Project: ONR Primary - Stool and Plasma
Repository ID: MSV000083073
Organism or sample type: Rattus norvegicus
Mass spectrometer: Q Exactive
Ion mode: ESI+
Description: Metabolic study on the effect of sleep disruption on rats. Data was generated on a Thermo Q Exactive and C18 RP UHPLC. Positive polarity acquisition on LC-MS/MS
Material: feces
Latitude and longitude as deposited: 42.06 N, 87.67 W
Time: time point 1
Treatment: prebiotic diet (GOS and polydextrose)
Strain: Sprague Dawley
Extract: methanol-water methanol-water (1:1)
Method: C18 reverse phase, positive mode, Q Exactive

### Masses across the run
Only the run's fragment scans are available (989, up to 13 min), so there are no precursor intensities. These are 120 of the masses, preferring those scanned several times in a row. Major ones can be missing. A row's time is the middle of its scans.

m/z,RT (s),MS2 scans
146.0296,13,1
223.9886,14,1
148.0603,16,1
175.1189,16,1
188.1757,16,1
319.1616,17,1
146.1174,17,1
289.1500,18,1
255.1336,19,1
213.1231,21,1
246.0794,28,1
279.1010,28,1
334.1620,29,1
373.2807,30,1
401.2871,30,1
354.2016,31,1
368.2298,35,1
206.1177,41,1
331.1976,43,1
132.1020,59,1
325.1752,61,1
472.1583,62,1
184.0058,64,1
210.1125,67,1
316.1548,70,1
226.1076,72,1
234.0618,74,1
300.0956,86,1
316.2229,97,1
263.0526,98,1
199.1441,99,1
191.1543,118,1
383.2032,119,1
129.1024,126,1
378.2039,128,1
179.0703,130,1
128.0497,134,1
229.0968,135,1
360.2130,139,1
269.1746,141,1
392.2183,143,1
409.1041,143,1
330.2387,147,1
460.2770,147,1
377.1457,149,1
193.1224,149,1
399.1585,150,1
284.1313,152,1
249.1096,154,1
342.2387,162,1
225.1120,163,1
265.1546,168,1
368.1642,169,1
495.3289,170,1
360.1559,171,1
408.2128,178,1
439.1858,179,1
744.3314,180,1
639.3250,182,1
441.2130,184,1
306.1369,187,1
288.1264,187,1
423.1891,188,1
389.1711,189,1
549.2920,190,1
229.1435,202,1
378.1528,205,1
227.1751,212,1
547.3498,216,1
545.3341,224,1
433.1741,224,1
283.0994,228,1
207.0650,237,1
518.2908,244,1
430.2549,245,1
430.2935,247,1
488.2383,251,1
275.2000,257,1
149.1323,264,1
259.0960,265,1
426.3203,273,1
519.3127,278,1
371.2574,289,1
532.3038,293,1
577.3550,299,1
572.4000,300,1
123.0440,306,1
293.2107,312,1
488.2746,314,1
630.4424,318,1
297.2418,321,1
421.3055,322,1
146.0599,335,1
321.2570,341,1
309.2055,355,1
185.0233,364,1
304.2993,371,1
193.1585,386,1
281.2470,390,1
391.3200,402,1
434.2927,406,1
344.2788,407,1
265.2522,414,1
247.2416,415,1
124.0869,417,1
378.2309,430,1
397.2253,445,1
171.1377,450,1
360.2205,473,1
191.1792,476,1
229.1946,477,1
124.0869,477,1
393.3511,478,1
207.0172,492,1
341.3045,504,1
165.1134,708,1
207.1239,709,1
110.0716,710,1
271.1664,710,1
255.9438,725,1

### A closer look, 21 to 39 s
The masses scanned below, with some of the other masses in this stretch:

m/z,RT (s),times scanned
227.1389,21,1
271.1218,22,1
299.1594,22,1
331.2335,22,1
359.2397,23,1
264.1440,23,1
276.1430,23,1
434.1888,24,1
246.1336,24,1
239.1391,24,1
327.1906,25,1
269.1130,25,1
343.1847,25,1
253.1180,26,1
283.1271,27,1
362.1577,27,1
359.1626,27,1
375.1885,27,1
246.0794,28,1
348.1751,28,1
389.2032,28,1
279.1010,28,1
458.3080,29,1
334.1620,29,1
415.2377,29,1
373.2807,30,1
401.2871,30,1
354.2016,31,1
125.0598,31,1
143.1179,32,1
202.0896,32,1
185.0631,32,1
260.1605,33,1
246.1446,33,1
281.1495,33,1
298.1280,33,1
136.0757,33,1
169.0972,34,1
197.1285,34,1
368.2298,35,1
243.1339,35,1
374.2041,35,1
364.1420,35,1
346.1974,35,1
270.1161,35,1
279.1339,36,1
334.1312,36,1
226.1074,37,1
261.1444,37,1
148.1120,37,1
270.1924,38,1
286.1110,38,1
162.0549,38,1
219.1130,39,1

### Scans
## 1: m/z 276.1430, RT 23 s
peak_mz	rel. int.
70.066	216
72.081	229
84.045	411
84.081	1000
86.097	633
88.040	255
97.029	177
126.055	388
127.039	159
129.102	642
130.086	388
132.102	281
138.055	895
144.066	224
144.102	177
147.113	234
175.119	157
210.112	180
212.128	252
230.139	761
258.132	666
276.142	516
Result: Losses from the precursor: CH2O2 to 230.139, CH2O2 + H2O to 212.128, C5H8O4 to 144.102, C6H10O4 to 130.086. Small ions: 147.113 C6H15N2O2+, 144.066 C6H10NO3+, 129.102 C6H13N2O+, 127.039 C6H7O3+, 126.055 C6H8NO2+, 97.029 C5H5O2+, 88.040 C3H6NO2+, 86.097 C5H12N+, 84.081 C5H10N+, 84.045 C4H6NO+, 72.081 C4H10N+, 70.066 C4H8N+. Formula: undetermined. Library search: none.

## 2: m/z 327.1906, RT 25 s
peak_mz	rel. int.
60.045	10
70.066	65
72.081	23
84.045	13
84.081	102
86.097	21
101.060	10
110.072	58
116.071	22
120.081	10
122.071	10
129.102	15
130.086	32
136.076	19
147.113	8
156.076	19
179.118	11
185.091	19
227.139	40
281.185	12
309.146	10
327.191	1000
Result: Best ion formula, uncertain: C16H27N2O5+. (p = 0.54).
Peak assignments: m/z 60.045 C2H6NO+; m/z 70.066 C4H8N+; m/z 72.081 C4H10N+; m/z 84.045 C4H6NO+; m/z 84.081 C5H10N+; m/z 86.097 C5H12N+; m/z 101.060 C5H9O2+; m/z 116.071 C5H10NO2+; m/z 120.081 C8H10N+; m/z 129.102 C6H13N2O+; m/z 130.086 C6H12NO2+; m/z 136.076 C8H10NO+; m/z 147.113 C6H15N2O2+; m/z 179.118 C10H15N2O+; m/z 227.139 C11H19N2O3+; m/z 327.191 precursor
Chance of each structure for C16H26N2O5 [M+H]+: CC(C)(C)OC(=O)N1CCCC(C(=O)N2CCCC2C(=O)O)C1 (0.45); not listed (0.55)

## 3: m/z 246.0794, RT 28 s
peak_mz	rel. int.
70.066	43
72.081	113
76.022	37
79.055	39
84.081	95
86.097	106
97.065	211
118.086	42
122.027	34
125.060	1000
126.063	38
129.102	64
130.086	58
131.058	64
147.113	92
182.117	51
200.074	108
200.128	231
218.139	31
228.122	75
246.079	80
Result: Ion C10H16NO4S+, likely [M+H]+ of C10H15NO4S; structure open. (p = 0.88).
Peak assignments: m/z 70.066 C4H8N+; m/z 72.081 C4H10N+; m/z 84.081 C5H10N+; m/z 86.097 C5H12N+; m/z 97.065 C6H9O+; m/z 118.086 C5H12NO2+; m/z 125.060 C7H9O2+; m/z 130.086 C6H12NO2+; m/z 182.117 C10H16NO2+ loss of O2S; m/z 200.074 C9H14NO2S+ loss of CH2O2; m/z 246.079 precursor

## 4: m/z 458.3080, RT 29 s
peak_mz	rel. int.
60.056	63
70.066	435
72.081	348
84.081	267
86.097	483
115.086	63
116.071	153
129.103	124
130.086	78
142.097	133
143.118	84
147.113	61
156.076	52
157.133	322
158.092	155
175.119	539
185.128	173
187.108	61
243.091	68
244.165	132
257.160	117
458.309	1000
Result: Ion C20H40N7O5+, likely [M+H]+ of C20H39N7O5; structure open. (p = 0.88). Likely class: Polypeptides. A better scan would help confirm this.
Peak assignments: m/z 70.066 C4H8N+; m/z 72.081 C4H10N+; m/z 84.081 C5H10N+; m/z 86.097 C5H12N+; m/z 115.086 C5H11N2O+; m/z 116.071 C5H10NO2+; m/z 129.103 C6H13N2O+; m/z 130.086 C6H12NO2+; m/z 142.097 C6H12N3O+; m/z 143.118 C7H15N2O+; m/z 147.113 C6H15N2O2+; m/z 156.076 C6H10N3O2+; m/z 157.133 C8H17N2O+; m/z 158.092 C6H12N3O2+; m/z 175.119 C6H15N4O2+; m/z 185.128 C9H17N2O2+; m/z 187.108 C8H15N2O3+; m/z 243.091 C17H11N2+; m/z 257.160 C9H19N7O2+•; m/z 458.309 precursor

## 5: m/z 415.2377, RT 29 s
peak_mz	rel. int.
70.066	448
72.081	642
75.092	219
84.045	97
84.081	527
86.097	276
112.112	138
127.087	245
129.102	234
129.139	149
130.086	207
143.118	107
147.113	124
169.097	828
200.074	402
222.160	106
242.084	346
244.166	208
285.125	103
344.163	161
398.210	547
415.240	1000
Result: Ranked ion formulas (unconfirmed): C27H31N2O2+, score 0.67; C19H35N4O4S+, score 0.33. If C27H31N2O2+: fragments: 398.210 C27H28NO2+, 169.097 C8H13N2O2+, 147.113 C6H15N2O2+, 143.118 C7H15N2O+, 130.086 C6H12NO2+, 129.139 C7H17N2+, 129.102 C6H13N2O+, 127.087 C6H11N2O+, 112.112 C7H14N+, 86.097 C5H12N+, 84.081 C5H10N+, 84.045 C4H6NO+, 75.092 C3H11N2+, 72.081 C4H10N+, 70.066 C4H8N+. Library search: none.

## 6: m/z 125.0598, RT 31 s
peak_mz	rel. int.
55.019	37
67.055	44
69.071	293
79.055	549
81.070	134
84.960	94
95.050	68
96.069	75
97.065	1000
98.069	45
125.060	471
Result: Ion formula C7H9O2+; adduct and structure open. (p = 0.94).
Peak assignments: m/z 67.055 C5H7+ loss of C2H2O2; m/z 69.071 C5H9+ loss of C2O2; m/z 79.055 C6H7+ loss of CH2O2; m/z 81.070 C6H9+ loss of CO2; m/z 95.050 C6H7O+ loss of CH2O; m/z 97.065 C6H9O+ loss of CO; m/z 125.060 precursor

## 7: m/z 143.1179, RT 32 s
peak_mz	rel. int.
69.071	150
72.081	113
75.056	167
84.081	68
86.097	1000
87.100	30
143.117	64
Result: Ion formula C7H15N2O+; adduct and structure open. (p = 1.00). Likely class: Carboxylic acids and derivatives.
Peak assignments: m/z 69.071 C5H9+ loss of C2H6N2O; m/z 72.081 C4H10N+ loss of C3H5NO; m/z 75.056 C2H7N2O+ loss of C5H8; m/z 84.081 C5H10N+ loss of C2H5NO; m/z 86.097 C5H12N+ loss of C2H3NO; m/z 143.117 precursor

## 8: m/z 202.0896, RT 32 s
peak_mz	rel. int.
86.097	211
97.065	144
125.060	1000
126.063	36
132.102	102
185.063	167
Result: Ion formula C9H16NO2S+; adduct and structure open. (p = 0.92).
Peak assignments: m/z 86.097 C5H12N+; m/z 97.065 C6H9O+; m/z 125.060 C7H9O2+ loss of C2H7NS; m/z 132.102 C6H14NO2+ loss of C3H2S; m/z 185.063 C9H13O2S+ loss of NH3

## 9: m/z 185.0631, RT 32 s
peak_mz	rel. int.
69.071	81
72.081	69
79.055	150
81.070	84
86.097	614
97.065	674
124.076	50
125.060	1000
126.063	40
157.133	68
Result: Small ions: 125.060 C7H9O2+, 124.076 C7H10NO+, 97.065 C6H9O+, 81.070 C6H9+, 79.055 C6H7+, 69.071 C5H9+. Formula: undetermined. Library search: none.

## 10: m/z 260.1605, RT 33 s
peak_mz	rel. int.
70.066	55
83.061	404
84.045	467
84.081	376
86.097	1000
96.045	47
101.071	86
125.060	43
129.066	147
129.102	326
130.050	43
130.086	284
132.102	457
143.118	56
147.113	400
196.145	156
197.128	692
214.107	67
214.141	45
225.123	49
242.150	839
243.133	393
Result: Ion C11H22N3O4+, likely [M+H]+ of C11H21N3O4; structure open. (p = 0.95). Likely class: Carboxylic acids and derivatives.
Peak assignments: m/z 70.066 C4H8N+; m/z 83.061 C4H7N2+; m/z 84.045 C4H6NO+; m/z 84.081 C5H10N+; m/z 86.097 C5H12N+; m/z 96.045 C5H6NO+; m/z 101.071 C4H9N2O+; m/z 125.060 C7H9O2+; m/z 129.066 C5H9N2O2+; m/z 129.102 C6H13N2O+; m/z 130.050 C5H8NO3+; m/z 130.086 C6H12NO2+; m/z 132.102 C6H14NO2+; m/z 143.118 C7H15N2O+; m/z 147.113 C6H15N2O2+; m/z 196.145 C10H18N3O+ loss of CH2O2 + H2O; m/z 197.128 C10H17N2O2+ loss of CH5NO2; m/z 214.107 C10H16NO4+ loss of CH6N2; m/z 225.123 C11H17N2O3+ loss of H2O + NH3; m/z 242.150 C11H20N3O3+ loss of H2O; m/z 243.133 C11H19N2O4+ loss of NH3
Chance of each structure for C11H21N3O4 [M+H]+: Gln-Ile, CCC(C)C(NC(=O)C(N)CCC(N)=O)C(=O)O (0.10); Gln-Leu, CC(C)CC(NC(=O)C(N)CCC(N)=O)C(=O)O (0.06); not listed (0.84)

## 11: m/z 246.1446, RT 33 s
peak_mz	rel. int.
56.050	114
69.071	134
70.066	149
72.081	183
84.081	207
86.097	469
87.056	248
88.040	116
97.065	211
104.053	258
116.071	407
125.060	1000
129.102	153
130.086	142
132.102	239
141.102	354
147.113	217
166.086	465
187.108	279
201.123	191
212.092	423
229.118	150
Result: Ion C10H20N3O4+, likely [M+H]+ of C10H19N3O4; structure open. (p = 0.99). Likely class: Carboxylic acids and derivatives.
Peak assignments: m/z 56.050 C3H6N+; m/z 69.071 C5H9+; m/z 70.066 C4H8N+; m/z 72.081 C4H10N+; m/z 84.081 C5H10N+; m/z 86.097 C5H12N+; m/z 87.056 C3H7N2O+; m/z 88.040 C3H6NO2+; m/z 97.065 C6H9O+; m/z 116.071 C5H10NO2+; m/z 125.060 C7H9O2+; m/z 129.102 C6H13N2O+; m/z 130.086 C6H12NO2+; m/z 132.102 C6H14NO2+; m/z 141.102 C7H13N2O+; m/z 147.113 C6H15N2O2+ loss of C4H5NO2; m/z 166.086 C9H12NO2+; m/z 187.108 C8H15N2O3+ loss of C2H5NO; m/z 201.123 C9H17N2O3+ loss of CH3NO; m/z 229.118 C10H17N2O4+ loss of NH3

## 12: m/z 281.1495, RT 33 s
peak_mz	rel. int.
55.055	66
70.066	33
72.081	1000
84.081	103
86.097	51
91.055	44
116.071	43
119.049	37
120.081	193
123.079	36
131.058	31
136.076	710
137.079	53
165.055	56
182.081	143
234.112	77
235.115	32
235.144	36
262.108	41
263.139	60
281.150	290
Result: C14H20N2O4, [M+H]+: Val-Tyr or an isomer (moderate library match). CC(C)C(N)C(=O)NC(Cc1ccc(O)cc1)C(=O)O The isomer Tyrosyl-Valine (CC(C)C(NC(=O)C(N)Cc1ccc(O)cc1)C(=O)O) fits about as well. Belongs to Carboxylic acids and derivatives.
Peak assignments: m/z 55.055 C4H7+; m/z 72.081 C4H10N+; m/z 91.055 C7H7+; m/z 119.049 C8H7O+; m/z 136.076 C8H10NO+; m/z 165.055 C9H9O3+; m/z 182.081 C9H12NO3+ loss of C5H9NO; m/z 235.144 C13H19N2O2+ loss of CH2O2; m/z 281.150 precursor

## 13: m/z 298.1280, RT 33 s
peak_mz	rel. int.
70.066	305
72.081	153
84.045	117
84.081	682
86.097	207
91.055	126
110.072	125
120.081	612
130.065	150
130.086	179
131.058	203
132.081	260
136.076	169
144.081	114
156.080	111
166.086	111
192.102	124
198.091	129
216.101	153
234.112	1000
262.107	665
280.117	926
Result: Ion C14H20NO6+, likely [M+H]+ of C14H19NO6; structure open. (p = 0.94).
Peak assignments: m/z 70.066 C4H8N+; m/z 72.081 C4H10N+; m/z 84.045 C4H6NO+; m/z 84.081 C5H10N+; m/z 86.097 C5H12N+; m/z 91.055 C7H7+; m/z 120.081 C8H10N+; m/z 130.065 C9H8N+; m/z 130.086 C6H12NO2+; m/z 132.081 C9H10N+; m/z 136.076 C8H10NO+; m/z 144.081 C10H10N+; m/z 156.080 C11H10N+; m/z 166.086 C9H12NO2+; m/z 192.102 C11H14NO2+; m/z 198.091 C13H12NO+; m/z 234.112 C13H16NO3+ loss of CH2O2 + H2O; m/z 262.107 C14H16NO4+ loss of 2 H2O; m/z 280.117 C14H18NO5+ loss of H2O
Chance of each structure for C14H19NO6 [M+H]+: O=C(O)C(Cc1ccccc1)NCC1(O)OCC(O)C1O (0.25); O=C(O)C(Cc1ccccc1)NCC(=O)C(O)C(O)CO (0.09); not listed (0.66)

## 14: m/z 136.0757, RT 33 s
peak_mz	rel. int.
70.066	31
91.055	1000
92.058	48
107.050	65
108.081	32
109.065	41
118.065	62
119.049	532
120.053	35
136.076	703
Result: Ion formula C8H10NO+; adduct and structure open. (p = 1.00).
Peak assignments: m/z 91.055 C7H7+ loss of CH3NO; m/z 107.050 C7H7O+ loss of CH3N; m/z 109.065 C7H9O+ loss of HCN; m/z 118.065 C8H8N+ loss of H2O; m/z 119.049 C8H7O+ loss of NH3; m/z 136.076 precursor

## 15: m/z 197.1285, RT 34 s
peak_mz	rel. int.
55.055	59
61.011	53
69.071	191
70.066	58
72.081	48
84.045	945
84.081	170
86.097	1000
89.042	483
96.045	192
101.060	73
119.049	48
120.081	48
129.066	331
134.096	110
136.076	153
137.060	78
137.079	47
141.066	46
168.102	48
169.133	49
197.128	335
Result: Ion formula C10H17N2O2+; adduct and structure open. (p = 1.00). Likely class: Carboxylic acids and derivatives.
Peak assignments: m/z 55.055 C4H7+; m/z 69.071 C5H9+; m/z 70.066 C4H8N+; m/z 72.081 C4H10N+; m/z 84.045 C4H6NO+; m/z 84.081 C5H10N+; m/z 86.097 C5H12N+; m/z 96.045 C5H6NO+; m/z 101.060 C5H9O2+ loss of C5H8N2; m/z 119.049 C8H7O+; m/z 120.081 C8H10N+ loss of C2H7NO2; m/z 129.066 C5H9N2O2+ loss of C5H8; m/z 134.096 C9H12N+ loss of CH5NO2; m/z 136.076 C8H10NO+ loss of C2H7NO; m/z 137.060 C8H9O2+ loss of C2H8N2; m/z 141.066 C6H9N2O2+ loss of C4H8; m/z 168.102 C9H14NO2+ loss of CH3N; m/z 169.133 C9H17N2O+ loss of CO; m/z 197.128 precursor

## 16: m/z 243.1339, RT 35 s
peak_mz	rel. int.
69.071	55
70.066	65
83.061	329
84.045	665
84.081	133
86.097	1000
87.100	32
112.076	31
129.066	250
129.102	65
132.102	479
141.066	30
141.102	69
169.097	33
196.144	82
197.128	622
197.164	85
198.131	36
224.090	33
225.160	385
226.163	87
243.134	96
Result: Appears at about the same time as scan 10, and the two masses fit one molecule, C11H21N3O4, as [M+H]+ there and [M+H-NH3]+ here. That would make the ion C11H19N2O4+.
Peak assignments: m/z 69.071 C5H9+; m/z 70.066 C4H8N+; m/z 83.061 C4H7N2+; m/z 84.045 C4H6NO+; m/z 84.081 C5H10N+; m/z 86.097 C5H12N+; m/z 129.066 C5H9N2O2+; m/z 129.102 C6H13N2O+; m/z 132.102 C6H14NO2+; m/z 141.102 C7H13N2O+; m/z 197.128 C10H17N2O2+ loss of CH2O2; m/z 243.134 precursor

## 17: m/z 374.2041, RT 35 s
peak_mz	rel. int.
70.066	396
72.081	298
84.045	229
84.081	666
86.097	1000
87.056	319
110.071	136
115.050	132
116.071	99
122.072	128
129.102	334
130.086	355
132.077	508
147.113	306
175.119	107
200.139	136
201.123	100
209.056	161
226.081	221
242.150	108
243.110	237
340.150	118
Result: Ion C15H28N5O6+, likely [M+H]+ of C15H27N5O6; structure open. (p = 0.96). Likely class: Polypeptides.
Peak assignments: m/z 70.066 C4H8N+; m/z 72.081 C4H10N+; m/z 84.045 C4H6NO+; m/z 84.081 C5H10N+; m/z 86.097 C5H12N+; m/z 87.056 C3H7N2O+; m/z 110.071 C5H8N3+; m/z 115.050 C4H7N2O2+; m/z 116.071 C5H10NO2+; m/z 122.072 C6H8N3+; m/z 129.102 C6H13N2O+; m/z 130.086 C6H12NO2+; m/z 132.077 C4H10N3O2+; m/z 147.113 C6H15N2O2+; m/z 175.119 C6H15N4O2+; m/z 200.139 C9H18N3O2+; m/z 201.123 C9H17N2O3+; m/z 226.081 C9H12N3O4+; m/z 242.150 C11H20N3O3+; m/z 243.110 C9H15N4O4+
Chance of each structure for C15H27N5O6 [M+H]+: Asn-Gln-Ile, CCC(C)C(NC(=O)C(CCC(N)=O)NC(=O)C(N)CC(N)=O)C(=O)O (0.09); Asn-Gln-Leu, CC(C)CC(NC(=O)C(CCC(N)=O)NC(=O)C(N)CC(N)=O)C(=O)O (0.07); not listed (0.84)

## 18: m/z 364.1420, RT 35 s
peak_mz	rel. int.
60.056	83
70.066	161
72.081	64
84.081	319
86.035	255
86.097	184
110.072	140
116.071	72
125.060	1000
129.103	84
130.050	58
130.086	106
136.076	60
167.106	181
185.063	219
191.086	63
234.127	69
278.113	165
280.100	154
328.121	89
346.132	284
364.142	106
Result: Best ion formula, uncertain: C18H23ClN3O3+. (p = 0.52).
Peak assignments: m/z 70.066 C4H8N+; m/z 72.081 C4H10N+; m/z 84.081 C5H10N+; m/z 86.097 C5H12N+; m/z 110.072 C5H8N3+; m/z 116.071 C5H10NO2+; m/z 125.060 C7H9O2+; m/z 129.103 C6H13N2O+; m/z 130.050 C5H8NO3+; m/z 130.086 C6H12NO2+; m/z 136.076 C8H10NO+; m/z 167.106 C10H15O2+; m/z 191.086 C15H11+; m/z 234.127 C17H16N+; m/z 328.121 C18H19ClN3O+ loss of 2 H2O; m/z 346.132 C18H21ClN3O2+ loss of H2O; m/z 364.142 precursor

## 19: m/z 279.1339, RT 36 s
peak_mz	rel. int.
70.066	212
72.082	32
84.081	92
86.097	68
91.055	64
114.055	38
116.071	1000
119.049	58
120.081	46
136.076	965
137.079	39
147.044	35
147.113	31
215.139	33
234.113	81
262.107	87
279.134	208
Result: [M+H]+ of tyrosyl-proline (C14H18N2O4); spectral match. NC(Cc1ccc(O)cc1)C(=O)N1CCCC1C(=O)O. (Carboxylic acids and derivatives).
Peak assignments: m/z 70.066 C4H8N+ pyrrolinium (proline/pyrrolidine immonium); m/z 72.082 C4H10N+; m/z 84.081 C5H10N+; m/z 86.097 C5H12N+; m/z 91.055 C7H7+ benzyl/tropylium; m/z 114.055 C5H8NO2+ (*N1CCCC1C(=O)O); m/z 116.071 C5H10NO2+ (*N1CCCC1C(=O)O); m/z 119.049 C8H7O+; m/z 120.081 C8H10N+ phenylalanine immonium; m/z 136.076 C8H10NO+ tyrosine immonium; m/z 147.044 C9H7O2+; m/z 234.113 C13H16NO3+ loss of CH3NO; m/z 262.107 C14H16NO4+ loss of NH3; m/z 279.134 precursor

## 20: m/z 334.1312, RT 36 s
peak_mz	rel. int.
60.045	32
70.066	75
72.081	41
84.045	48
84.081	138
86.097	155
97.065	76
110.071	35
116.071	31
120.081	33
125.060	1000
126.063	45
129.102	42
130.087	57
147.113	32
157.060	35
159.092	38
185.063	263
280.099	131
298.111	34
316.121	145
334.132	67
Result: Losses from the precursor: H2O to 316.121, 3 H2O to 280.099. Small ions: 130.087 C6H12NO2+, 125.060 C7H9O2+, 97.065 C6H9O+, 86.097 C5H12N+, 84.081 C5H10N+, 70.066 C4H8N+. Formula: undetermined. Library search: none.

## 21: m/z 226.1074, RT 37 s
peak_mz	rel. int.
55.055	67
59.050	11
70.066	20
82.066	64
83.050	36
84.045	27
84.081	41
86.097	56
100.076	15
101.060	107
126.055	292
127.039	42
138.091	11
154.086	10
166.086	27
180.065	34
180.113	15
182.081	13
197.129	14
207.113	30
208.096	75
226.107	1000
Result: Ion C11H16NO4+, likely [M+H]+ of C11H15NO4; structure open. (p = 0.91).
Peak assignments: m/z 55.055 C4H7+; m/z 70.066 C4H8N+; m/z 82.066 C5H8N+; m/z 83.050 C5H7O+; m/z 84.045 C4H6NO+; m/z 84.081 C5H10N+; m/z 86.097 C5H12N+; m/z 100.076 C5H10NO+; m/z 101.060 C5H9O2+; m/z 126.055 C6H8NO2+; m/z 127.039 C6H7O3+ loss of C5H9NO; m/z 166.086 C9H12NO2+ loss of C2H4O2; m/z 180.065 C9H10NO3+ loss of C2H6O; m/z 182.081 C9H12NO3+ loss of C2H4O; m/z 208.096 C11H14NO3+ loss of H2O; m/z 226.107 precursor
Chance of each structure for C11H15NO4 [M+H]+: 5-(3-hydroxy-2-methyl-4-oxo-1-pyridinyl)pentanoic acid, Cc1c(O)c(=O)ccn1CCCCC(=O)O (0.17); Cc1cc(O)cc(=O)n1CCCCC(=O)O (in silico) (0.06); not listed (0.77)

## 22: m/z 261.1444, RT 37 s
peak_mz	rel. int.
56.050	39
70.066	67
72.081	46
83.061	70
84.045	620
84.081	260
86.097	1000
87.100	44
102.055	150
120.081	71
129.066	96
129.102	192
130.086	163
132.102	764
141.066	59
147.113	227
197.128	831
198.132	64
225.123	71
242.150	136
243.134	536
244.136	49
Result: Ion C11H21N2O5+, likely [M+H]+ of C11H20N2O5; structure open. (p = 0.99). Likely class: Carboxylic acids and derivatives.
Peak assignments: m/z 70.066 C4H8N+; m/z 72.081 C4H10N+; m/z 83.061 C4H7N2+; m/z 84.045 C4H6NO+; m/z 84.081 C5H10N+; m/z 86.097 C5H12N+; m/z 102.055 C4H8NO2+; m/z 120.081 C8H10N+; m/z 129.066 C5H9N2O2+; m/z 129.102 C6H13N2O+; m/z 130.086 C6H12NO2+; m/z 132.102 C6H14NO2+; m/z 141.066 C6H9N2O2+; m/z 147.113 C6H15N2O2+; m/z 197.128 C10H17N2O2+ loss of CH2O2 + H2O; m/z 225.123 C11H17N2O3+ loss of 2 H2O; m/z 243.134 C11H19N2O4+ loss of H2O
Chance of each structure for C11H20N2O5 [M+H]+: Glu-Leu, CC(C)CC(NC(=O)C(N)CCC(=O)O)C(=O)O (0.19); glutamylisoleucine, CCC(C)C(NC(=O)C(N)CCC(=O)O)C(=O)O (0.10); not listed (0.71)

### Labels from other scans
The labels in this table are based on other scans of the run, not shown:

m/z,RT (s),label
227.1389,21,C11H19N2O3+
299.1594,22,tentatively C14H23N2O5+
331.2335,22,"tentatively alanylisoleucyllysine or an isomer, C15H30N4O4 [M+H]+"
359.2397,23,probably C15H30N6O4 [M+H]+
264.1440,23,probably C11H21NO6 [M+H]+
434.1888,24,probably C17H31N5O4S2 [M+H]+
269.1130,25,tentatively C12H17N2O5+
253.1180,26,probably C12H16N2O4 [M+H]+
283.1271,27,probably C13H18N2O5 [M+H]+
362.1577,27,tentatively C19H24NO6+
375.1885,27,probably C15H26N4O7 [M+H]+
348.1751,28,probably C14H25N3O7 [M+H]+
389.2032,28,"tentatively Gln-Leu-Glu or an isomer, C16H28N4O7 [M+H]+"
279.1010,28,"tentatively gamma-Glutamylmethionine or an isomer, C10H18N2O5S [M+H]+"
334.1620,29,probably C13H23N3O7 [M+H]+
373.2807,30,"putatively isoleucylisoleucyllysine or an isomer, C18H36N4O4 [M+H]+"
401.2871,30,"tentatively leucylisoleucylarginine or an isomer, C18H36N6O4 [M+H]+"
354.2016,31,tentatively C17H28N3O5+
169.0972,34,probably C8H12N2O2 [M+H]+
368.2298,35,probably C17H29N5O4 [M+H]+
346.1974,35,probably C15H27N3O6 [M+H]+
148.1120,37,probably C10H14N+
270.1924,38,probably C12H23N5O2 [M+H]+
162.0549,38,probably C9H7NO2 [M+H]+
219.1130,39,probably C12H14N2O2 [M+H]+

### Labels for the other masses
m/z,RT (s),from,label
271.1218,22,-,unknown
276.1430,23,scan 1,unknown
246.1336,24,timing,probably [M+H-H2O]+ of the molecule that gives 264.1440 (C11H21NO6)
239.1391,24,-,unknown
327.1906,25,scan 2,tentatively C16H27N2O5+
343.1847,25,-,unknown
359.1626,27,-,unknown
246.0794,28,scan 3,probably C10H15NO4S [M+H]+
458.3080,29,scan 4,probably C20H39N7O5 [M+H]+
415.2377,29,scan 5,unknown
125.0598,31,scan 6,C7H9O2+
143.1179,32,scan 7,C7H15N2O+
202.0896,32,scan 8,C9H16NO2S+
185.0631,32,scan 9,unknown
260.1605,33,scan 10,probably C11H21N3O4 [M+H]+
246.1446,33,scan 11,probably C10H19N3O4 [M+H]+
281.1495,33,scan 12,"tentatively Val-Tyr or an isomer, C14H20N2O4 [M+H]+"
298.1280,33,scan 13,probably C14H19NO6 [M+H]+
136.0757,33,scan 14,C8H10NO+
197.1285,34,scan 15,C10H17N2O2+
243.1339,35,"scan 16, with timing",probably [M+H-NH3]+ of the molecule that gives 260.1605 (C11H21N3O4)
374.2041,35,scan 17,probably C15H27N5O6 [M+H]+
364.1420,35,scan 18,tentatively C18H23ClN3O3+
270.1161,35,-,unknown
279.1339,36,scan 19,"putatively tyrosyl-proline, C14H18N2O4 [M+H]+"
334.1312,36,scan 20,unknown
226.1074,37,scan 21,probably C11H15NO4 [M+H]+
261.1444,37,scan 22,probably C11H20N2O5 [M+H]+
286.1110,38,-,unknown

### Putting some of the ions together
- At 23 s, 2 masses probably come from one molecule, C11H21NO6: 264.1440 [M+H]+ and 246.1336 [M+H-H2O]+.
- At 33 s, 2 masses probably come from one molecule, C11H21N3O4: 260.1605 [M+H]+ and 243.1339 [M+H-NH3]+.